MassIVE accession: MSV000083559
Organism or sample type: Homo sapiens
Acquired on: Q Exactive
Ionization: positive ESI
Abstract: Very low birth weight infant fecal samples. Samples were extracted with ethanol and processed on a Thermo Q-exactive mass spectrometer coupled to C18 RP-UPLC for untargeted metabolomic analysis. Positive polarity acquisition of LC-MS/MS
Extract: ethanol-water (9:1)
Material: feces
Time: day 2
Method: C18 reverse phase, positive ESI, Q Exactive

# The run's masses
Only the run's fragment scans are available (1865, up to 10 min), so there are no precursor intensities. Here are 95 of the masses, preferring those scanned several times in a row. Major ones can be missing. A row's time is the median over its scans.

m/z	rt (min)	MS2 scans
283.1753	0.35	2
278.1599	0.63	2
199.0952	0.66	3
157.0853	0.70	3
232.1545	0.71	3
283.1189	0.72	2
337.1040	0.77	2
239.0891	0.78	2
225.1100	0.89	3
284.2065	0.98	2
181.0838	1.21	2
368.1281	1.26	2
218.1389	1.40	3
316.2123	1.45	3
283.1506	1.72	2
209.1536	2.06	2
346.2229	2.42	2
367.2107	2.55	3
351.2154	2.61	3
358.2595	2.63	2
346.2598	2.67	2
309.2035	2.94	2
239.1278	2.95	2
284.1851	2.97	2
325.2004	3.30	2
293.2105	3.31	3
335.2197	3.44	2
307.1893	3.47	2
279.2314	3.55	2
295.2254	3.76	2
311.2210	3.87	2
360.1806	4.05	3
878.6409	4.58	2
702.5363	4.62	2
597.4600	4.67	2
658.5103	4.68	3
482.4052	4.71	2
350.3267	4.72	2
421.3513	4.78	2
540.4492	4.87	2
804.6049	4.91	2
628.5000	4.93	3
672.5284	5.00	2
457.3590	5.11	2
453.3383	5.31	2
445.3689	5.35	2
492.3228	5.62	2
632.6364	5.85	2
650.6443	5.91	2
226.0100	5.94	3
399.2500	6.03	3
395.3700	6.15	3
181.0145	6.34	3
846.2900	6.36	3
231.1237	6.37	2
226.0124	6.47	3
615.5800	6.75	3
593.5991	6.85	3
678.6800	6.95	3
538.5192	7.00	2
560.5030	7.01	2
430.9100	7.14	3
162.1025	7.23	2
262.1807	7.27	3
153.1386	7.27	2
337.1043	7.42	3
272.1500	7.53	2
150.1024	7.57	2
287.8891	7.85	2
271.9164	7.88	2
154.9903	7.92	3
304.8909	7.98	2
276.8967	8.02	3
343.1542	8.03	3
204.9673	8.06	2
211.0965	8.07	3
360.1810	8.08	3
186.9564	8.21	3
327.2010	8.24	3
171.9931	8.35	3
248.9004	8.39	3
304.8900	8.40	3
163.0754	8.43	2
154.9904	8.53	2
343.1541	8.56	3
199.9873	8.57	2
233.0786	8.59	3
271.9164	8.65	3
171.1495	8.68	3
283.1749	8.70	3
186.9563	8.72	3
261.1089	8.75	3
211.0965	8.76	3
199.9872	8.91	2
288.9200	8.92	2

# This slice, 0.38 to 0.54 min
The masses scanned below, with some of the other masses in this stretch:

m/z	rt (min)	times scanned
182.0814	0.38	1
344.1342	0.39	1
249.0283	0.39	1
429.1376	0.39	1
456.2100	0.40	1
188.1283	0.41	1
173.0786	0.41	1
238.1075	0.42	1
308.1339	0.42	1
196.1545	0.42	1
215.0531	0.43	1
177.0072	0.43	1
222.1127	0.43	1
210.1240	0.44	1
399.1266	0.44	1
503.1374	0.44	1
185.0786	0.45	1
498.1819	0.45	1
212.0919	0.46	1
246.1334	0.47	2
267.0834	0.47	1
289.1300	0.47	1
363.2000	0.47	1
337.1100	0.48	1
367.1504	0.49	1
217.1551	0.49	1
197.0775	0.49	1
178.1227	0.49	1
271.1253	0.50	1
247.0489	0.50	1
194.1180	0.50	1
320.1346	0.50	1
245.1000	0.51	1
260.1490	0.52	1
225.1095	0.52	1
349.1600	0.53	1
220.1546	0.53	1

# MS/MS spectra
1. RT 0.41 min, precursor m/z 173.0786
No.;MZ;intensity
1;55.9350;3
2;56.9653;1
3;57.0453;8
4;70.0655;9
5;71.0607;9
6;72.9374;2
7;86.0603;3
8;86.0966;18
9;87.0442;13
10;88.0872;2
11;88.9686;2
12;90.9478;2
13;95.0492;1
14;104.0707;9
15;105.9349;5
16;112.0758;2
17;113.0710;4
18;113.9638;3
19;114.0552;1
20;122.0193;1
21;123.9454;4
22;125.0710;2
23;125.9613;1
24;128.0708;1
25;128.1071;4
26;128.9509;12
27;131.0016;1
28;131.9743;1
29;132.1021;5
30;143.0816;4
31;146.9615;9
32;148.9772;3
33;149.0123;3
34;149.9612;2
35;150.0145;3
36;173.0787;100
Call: Possibly a dimer of the ion at 87.0442. Low-mass fragments fit 143.0816 C6H11N2O2+, 128.0708 C6H10NO2+, 114.0552 C5H8NO2+, 113.0710 C5H9N2O+, 104.0707 C4H10NO2+, 71.0607 C3H7N2+, 70.0655 C4H8N+, 57.0453 C2H5N2+. Possible markers: 70.0655 (proline immonium). No confident formula. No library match.

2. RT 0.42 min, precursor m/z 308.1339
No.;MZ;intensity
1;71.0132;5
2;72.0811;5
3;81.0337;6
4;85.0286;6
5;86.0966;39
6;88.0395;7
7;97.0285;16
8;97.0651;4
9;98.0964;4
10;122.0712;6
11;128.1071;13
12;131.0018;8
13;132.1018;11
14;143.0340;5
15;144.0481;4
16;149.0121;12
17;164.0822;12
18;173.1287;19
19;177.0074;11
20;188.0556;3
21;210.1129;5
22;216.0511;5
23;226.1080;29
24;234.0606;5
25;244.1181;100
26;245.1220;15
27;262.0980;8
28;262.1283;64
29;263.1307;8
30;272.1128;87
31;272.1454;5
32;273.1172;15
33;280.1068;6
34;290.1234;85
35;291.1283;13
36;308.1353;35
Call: C12H22NO8+; most likely C12H21NO8 as [M+H]+. No structure assigned.
Structure candidates for C12H21NO8 [M+H]+, most likely first: CC(C)CC(NC(=O)C1OC(O)C(O)C(O)C1O)C(=O)O (in silico) 10%; something else 90%
Peak assignments: 71.0132 C3H3O2+; 72.0811 C4H10N+; 81.0337 C5H5O+; 85.0286 C4H5O2+; 86.0966 C5H12N+; 88.0395 C3H6NO2+; 97.0285 C5H5O2+; 98.0964 C6H12N+; 128.1071 C7H14NO+; 132.1018 C6H14NO2+; 143.0340 C6H7O4+; 210.1129 C11H16NO3+; 226.1080 C11H16NO4+; 234.0606 C8H12NO7+ (loss of C4H10O); 244.1181 C11H18NO5+ (loss of CH2O2 + H2O); 262.1283 C11H20NO6+ (loss of CH2O2); 272.1128 C12H18NO6+ (loss of 2 H2O); 290.1234 C12H20NO7+ (loss of H2O); 308.1353 C12H22NO8+ (precursor)

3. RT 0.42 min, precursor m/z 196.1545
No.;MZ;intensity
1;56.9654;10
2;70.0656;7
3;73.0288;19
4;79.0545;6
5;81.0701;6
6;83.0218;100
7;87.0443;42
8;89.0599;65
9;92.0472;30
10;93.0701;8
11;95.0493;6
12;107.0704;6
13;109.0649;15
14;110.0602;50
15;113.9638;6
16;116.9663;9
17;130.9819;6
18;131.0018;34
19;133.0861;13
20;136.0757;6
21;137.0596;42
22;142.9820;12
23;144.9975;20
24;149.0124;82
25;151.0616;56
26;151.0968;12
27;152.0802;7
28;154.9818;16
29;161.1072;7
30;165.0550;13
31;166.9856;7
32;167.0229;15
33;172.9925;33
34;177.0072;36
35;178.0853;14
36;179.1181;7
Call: Composition C8H22NO4+; not identified further.

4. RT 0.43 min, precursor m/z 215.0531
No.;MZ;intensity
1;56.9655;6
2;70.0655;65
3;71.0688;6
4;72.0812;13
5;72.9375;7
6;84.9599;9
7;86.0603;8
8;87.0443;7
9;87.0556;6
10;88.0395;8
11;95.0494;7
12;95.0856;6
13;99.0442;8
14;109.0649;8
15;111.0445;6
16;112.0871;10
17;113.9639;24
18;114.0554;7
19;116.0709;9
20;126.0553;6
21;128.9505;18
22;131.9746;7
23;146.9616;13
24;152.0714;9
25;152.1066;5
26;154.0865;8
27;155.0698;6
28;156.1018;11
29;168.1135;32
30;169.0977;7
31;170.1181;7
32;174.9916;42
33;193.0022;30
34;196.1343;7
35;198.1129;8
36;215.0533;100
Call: Low-mass fragments fit 99.0442 C5H7O2+, 87.0443 C4H7O2+. No confident formula. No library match.

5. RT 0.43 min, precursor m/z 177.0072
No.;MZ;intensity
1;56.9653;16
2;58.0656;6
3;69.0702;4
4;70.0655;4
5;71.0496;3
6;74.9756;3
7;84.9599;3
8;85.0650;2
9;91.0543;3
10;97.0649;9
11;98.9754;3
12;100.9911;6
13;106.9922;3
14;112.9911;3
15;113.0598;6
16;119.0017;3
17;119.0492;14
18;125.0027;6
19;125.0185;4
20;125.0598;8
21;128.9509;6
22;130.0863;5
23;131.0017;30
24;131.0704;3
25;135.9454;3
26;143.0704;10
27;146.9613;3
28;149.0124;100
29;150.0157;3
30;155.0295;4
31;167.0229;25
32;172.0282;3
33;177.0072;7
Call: Likely calcium adduct ion: CaC4H9O5+.

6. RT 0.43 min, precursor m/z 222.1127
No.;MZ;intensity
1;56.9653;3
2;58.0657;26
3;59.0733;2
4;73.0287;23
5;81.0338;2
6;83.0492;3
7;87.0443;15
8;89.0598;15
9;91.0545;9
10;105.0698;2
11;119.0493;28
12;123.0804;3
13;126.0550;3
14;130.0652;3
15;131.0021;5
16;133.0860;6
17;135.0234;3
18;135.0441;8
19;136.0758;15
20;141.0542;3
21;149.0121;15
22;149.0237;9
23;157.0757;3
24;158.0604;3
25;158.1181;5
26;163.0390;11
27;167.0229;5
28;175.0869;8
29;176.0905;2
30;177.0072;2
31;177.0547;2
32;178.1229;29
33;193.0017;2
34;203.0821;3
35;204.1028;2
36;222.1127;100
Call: C12H16NO3+; most likely C12H15NO3 as [M+H]+. No structure assigned.
Peak assignments: 58.0657 C3H8N+; 73.0287 C3H5O2+; 81.0338 C5H5O+; 83.0492 C5H7O+; 87.0443 C4H7O2+; 91.0545 C7H7+; 105.0698 C8H9+; 119.0493 C8H7O+; 123.0804 C8H11O+ (loss of C4H5NO2); 126.0550 C6H8NO2+ (loss of C6H8O); 130.0652 C9H8N+ (loss of C3H8O3); 135.0441 C8H7O2+ (loss of C4H9NO); 136.0758 C8H10NO+ (loss of C4H6O2); 141.0542 C7H9O3+ (loss of C5H7N); 149.0237 C8H5O3+ (loss of C4H11N); 158.0604 C10H8NO+; 163.0390 C9H7O3+ (loss of C3H9N); 177.0547 C10H9O3+ (loss of C2H7N); 178.1229 C11H16NO+ (loss of CO2); 204.1028 C12H14NO2+ (loss of H2O); 222.1127 C12H16NO3+ (precursor)

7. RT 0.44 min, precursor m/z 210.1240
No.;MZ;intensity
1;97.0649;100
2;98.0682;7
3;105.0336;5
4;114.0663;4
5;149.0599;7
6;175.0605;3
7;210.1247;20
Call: C10H16N3O2+; most likely C10H15N3O2 as [M+H]+. No structure assigned.
Peak assignments: 97.0649 C6H9O+; 105.0336 C7H5O+; 149.0599 C9H9O2+ (loss of CH7N3); 210.1247 C10H16N3O2+ (precursor)

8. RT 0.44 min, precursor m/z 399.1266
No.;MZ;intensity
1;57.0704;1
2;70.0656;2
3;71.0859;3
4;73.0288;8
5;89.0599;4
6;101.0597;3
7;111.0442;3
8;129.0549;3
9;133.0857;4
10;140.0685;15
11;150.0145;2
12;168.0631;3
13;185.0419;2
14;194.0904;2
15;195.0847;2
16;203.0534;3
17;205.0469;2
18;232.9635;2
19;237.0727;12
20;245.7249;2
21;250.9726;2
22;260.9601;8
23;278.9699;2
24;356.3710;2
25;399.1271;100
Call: Neutral losses: C6H10O5 to 237.0727. Low-mass fragments fit 129.0549 C6H9O3+, 111.0442 C6H7O2+, 89.0599 C4H9O2+, 73.0288 C3H5O2+, 71.0859 C5H11+, 70.0656 C4H8N+, 57.0704 C4H9+. Possible markers: 89.0599 (polyethylene glycol unit). No confident formula. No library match.

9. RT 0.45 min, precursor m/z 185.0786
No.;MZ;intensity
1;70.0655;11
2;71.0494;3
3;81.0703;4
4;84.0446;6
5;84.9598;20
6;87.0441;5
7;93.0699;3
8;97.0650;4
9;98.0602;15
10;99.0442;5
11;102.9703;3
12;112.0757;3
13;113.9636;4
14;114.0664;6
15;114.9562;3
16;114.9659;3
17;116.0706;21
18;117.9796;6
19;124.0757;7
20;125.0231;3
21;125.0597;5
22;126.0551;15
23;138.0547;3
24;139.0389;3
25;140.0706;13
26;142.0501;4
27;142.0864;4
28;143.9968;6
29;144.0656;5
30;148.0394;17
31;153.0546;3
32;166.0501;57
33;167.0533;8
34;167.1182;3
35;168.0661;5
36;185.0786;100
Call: Low-mass fragments fit 144.0656 C6H10NO3+, 142.0501 C6H8NO3+, 126.0551 C6H8NO2+, 116.0706 C5H10NO2+, 87.0441 C4H7O2+, 71.0494 C4H7O+. No confident formula. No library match.

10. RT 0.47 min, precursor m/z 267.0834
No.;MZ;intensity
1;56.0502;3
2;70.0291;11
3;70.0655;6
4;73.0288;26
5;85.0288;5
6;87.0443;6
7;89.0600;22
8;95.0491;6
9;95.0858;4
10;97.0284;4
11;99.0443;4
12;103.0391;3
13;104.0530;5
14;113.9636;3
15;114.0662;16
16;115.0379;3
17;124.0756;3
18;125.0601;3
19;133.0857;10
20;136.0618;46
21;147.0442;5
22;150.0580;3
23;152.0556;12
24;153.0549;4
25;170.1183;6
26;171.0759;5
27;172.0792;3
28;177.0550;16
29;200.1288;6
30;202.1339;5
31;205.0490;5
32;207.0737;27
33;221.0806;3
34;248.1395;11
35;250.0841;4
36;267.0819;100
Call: Low-mass fragments fit 171.0759 C7H11N2O3+, 153.0549 C8H9O3+, 125.0601 C7H9O2+, 103.0391 C4H7O3+, 99.0443 C5H7O2+, 95.0858 C7H11+, 89.0600 C4H9O2+, 87.0443 C4H7O2+, 85.0288 C4H5O2+, 73.0288 C3H5O2+, 70.0291 C3H4NO+, 56.0502 C3H6N+. Possible markers: 89.0600 (polyethylene glycol unit). No confident formula. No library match.

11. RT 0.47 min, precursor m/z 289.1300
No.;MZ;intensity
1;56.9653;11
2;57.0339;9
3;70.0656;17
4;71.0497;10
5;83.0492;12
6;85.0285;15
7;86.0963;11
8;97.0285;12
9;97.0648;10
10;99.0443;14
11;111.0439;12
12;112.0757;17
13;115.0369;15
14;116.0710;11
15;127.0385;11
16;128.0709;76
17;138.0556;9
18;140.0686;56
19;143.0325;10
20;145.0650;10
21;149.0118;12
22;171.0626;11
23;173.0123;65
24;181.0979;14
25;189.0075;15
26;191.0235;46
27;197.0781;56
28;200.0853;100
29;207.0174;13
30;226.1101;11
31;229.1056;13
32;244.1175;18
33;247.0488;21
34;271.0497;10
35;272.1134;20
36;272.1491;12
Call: Low-mass fragments fit 138.0556 C7H8NO2+, 128.0709 C6H10NO2+, 116.0710 C5H10NO2+, 99.0443 C5H7O2+, 86.0963 C5H12N+, 85.0285 C4H5O2+, 71.0497 C4H7O+, 70.0656 C4H8N+, 57.0339 C3H5O+. Possible markers: 70.0656 (proline immonium). No confident formula. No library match.

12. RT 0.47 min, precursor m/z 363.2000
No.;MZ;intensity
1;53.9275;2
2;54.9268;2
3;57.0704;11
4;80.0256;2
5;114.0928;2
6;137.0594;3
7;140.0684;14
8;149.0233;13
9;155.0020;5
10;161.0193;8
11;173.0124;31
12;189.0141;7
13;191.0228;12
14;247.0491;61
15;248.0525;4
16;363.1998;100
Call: Composition C16H28N4NaO4+; not identified further. Another ion of the same compound would help confirm this.

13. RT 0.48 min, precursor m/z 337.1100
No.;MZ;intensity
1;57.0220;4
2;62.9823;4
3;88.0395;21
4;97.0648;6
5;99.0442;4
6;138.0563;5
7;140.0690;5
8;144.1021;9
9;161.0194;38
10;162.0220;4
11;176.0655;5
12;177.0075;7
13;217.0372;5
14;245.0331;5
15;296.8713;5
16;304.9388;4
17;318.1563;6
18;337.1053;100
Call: Low-mass fragments fit 99.0442 C5H7O2+, 88.0395 C3H6NO2+. No confident formula. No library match.

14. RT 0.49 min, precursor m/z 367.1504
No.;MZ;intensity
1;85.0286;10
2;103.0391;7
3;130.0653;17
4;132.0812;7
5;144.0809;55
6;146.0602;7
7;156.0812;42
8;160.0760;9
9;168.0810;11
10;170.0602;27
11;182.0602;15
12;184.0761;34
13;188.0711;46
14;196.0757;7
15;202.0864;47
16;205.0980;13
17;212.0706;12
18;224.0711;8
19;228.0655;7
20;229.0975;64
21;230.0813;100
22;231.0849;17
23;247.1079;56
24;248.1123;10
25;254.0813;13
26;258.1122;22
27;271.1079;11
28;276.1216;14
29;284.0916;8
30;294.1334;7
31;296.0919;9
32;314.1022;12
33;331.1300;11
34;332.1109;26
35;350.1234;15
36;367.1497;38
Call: Neutral losses: NH3 to 350.1234, 2 H2O to 331.1300, C6H10O5 to 205.0980. Candidate ion formulas, none certain: C17H23N2O7+ 0.91. If right, neutral C17H22N2O7, [M+H]+. Under C17H23N2O7+: peaks explained: 350.1234 C17H20NO7+, 331.1300 C17H19N2O5+, 314.1022 C17H16NO5+, 296.0919 C17H14NO4+, 294.1334 C15H20NO5+, 284.0916 C16H14NO4+, 271.1079 C15H15N2O3+, 258.1122 C15H16NO3+, 254.0813 C15H12NO3+, 247.1079 C13H15N2O3+, 230.0813 C13H12NO3+, 229.0975 C13H13N2O2+, 224.0711 C14H10NO2+, 205.0980 C11H13N2O2+, 202.0864 C12H12NO2+, 196.0757 C13H10NO+, 188.0711 C11H10NO2+, 184.0761 C12H10NO+, 182.0602 C12H8NO+, 170.0602 C11H8NO+, 168.0810 C12H10N+, 160.0760 C10H10NO+, 156.0812 C11H10N+, 146.0602 C9H8NO+, 144.0809 C10H10N+, 132.0812 C9H10N+, 130.0653 C9H8N+, 103.0391 C4H7O3+, 85.0286 C4H5O2+. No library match.

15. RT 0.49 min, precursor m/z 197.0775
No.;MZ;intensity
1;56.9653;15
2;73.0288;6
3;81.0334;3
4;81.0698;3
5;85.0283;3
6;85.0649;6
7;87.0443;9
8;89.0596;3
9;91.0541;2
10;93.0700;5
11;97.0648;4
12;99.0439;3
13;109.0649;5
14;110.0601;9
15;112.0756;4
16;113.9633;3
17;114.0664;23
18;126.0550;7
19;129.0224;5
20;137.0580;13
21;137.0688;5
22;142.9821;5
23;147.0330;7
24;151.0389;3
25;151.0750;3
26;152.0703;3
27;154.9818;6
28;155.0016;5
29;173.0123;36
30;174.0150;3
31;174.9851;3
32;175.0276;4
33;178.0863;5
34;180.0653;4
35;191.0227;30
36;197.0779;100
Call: Ion formula probably C8H14NaO4+. This scan alone may not settle the call.

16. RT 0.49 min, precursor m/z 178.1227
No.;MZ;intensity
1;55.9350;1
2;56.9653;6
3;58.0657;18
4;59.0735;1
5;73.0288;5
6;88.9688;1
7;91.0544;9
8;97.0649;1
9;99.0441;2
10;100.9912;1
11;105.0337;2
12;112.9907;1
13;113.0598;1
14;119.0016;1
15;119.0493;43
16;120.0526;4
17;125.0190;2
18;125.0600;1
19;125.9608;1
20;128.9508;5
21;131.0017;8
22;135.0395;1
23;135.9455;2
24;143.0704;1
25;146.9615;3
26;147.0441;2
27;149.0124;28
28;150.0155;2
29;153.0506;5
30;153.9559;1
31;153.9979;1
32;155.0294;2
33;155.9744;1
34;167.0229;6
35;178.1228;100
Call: Tentatively trimethyl(phenacyl)azanium, C[N+](C)(C)CC(=O)c1ccccc1 or a related isomer (C11H16NO, [M]+).
Structure candidates for C11H16NO [M]+, most likely first: trimethyl(phenacyl)azanium, C[N+](C)(C)CC(=O)c1ccccc1 25%; something else 75%
Peak assignments: 58.0657 C3H8N+; 91.0544 C7H7+ (loss of C4H9NO); 105.0337 C7H5O+ (loss of C4H11N); 119.0493 C8H7O+ (loss of C3H9N); 178.1228 C11H16NO+ (precursor)

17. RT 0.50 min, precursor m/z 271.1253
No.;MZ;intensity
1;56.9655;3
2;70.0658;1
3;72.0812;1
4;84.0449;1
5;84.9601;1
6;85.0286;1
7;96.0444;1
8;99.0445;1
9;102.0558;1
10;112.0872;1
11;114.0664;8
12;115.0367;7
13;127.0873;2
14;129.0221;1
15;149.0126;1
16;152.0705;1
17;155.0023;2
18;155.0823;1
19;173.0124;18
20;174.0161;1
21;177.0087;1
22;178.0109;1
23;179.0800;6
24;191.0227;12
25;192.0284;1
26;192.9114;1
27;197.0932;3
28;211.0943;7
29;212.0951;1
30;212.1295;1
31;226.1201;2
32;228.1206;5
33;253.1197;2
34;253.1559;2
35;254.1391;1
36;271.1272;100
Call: Neutral losses: HNCO to 228.1206. Low-mass fragments fit 127.0873 C6H11N2O+, 99.0445 C5H7O2+, 70.0658 C4H8N+. No confident formula. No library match.

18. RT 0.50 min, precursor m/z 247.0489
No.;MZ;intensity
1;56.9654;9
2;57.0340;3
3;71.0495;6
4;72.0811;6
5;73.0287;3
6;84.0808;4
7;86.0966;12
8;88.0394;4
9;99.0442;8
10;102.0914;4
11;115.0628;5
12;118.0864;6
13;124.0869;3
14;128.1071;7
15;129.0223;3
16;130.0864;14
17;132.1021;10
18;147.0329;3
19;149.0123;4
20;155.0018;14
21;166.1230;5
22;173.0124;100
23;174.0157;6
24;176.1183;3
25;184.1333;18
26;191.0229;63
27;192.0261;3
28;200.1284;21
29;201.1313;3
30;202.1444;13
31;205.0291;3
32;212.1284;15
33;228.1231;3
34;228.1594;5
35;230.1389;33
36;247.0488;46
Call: Likely metal adduct ion.

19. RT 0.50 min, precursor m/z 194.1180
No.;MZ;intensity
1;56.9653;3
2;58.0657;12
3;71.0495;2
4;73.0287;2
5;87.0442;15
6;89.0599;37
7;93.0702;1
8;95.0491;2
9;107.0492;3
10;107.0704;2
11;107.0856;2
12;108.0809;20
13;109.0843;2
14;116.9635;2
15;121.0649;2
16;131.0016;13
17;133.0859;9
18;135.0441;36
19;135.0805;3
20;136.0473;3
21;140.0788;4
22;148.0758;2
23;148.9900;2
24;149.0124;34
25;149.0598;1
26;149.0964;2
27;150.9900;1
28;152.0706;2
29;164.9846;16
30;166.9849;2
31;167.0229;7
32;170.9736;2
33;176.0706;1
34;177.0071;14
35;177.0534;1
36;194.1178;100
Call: Ion formula probably C11H16NO2+.
Peak assignments: 58.0657 C3H8N+; 71.0495 C4H7O+; 73.0287 C3H5O2+; 87.0442 C4H7O2+; 95.0491 C6H7O+ (loss of C5H9NO); 107.0492 C7H7O+ (loss of C4H9NO); 107.0856 C8H11+ (loss of C3H5NO2); 108.0809 C7H10N+ (loss of C4H6O2); 121.0649 C8H9O+ (loss of C3H7NO); 135.0441 C8H7O2+ (loss of C3H9N); 135.0805 C9H11O+ (loss of C2H5NO); 148.0758 C9H10NO+ (loss of C2H6O); 149.0964 C10H13O+ (loss of CH3NO); 152.0706 C8H10NO2+ (loss of C3H6); 194.1178 C11H16NO2+ (precursor)

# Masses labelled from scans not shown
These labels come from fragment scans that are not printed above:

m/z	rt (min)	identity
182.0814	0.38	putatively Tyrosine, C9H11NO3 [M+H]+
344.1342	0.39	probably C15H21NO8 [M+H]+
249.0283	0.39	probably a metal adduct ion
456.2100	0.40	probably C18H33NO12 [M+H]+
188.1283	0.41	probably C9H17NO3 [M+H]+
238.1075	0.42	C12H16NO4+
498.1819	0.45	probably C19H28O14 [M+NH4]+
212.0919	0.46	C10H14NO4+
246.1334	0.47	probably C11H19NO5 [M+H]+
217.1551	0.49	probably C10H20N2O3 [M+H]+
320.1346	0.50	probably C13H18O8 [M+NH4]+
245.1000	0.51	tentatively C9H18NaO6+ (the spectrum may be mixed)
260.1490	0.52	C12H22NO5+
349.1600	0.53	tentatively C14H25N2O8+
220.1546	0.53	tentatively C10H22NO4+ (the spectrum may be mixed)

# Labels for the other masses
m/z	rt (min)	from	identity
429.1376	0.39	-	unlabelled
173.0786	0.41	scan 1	unlabelled
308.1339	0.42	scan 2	probably C12H21NO8 [M+H]+
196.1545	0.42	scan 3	probably C8H22NO4+
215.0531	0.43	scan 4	unlabelled
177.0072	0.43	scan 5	probably a calcium adduct ion
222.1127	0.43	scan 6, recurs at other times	probably C12H15NO3 [M+H]+ (perhaps background, or a peak's tail)
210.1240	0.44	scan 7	probably C10H15N3O2 [M+H]+
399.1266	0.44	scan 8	unlabelled
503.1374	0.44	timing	probably [M+Na]+ of the molecule that gives 498.1819 (C19H28O14)
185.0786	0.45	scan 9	unlabelled
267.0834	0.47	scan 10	unlabelled
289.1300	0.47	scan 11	unlabelled
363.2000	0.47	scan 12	probably C16H28N4NaO4+
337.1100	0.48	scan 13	unlabelled
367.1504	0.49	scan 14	unlabelled
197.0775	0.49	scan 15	tentatively C8H14NaO4+
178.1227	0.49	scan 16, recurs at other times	tentatively trimethyl(phenacyl)azanium or an isomer, C11H16NO [M]+ (perhaps background, or a peak's tail)
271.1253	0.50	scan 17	unlabelled
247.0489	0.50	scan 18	probably a metal adduct ion
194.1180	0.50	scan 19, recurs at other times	tentatively C11H16NO2+ (perhaps background, or a peak's tail)
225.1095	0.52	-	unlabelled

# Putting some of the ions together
- At 0.45 min, 2 masses probably come from one molecule, C19H28O14: 498.1819 [M+NH4]+ and 503.1374 [M+Na]+.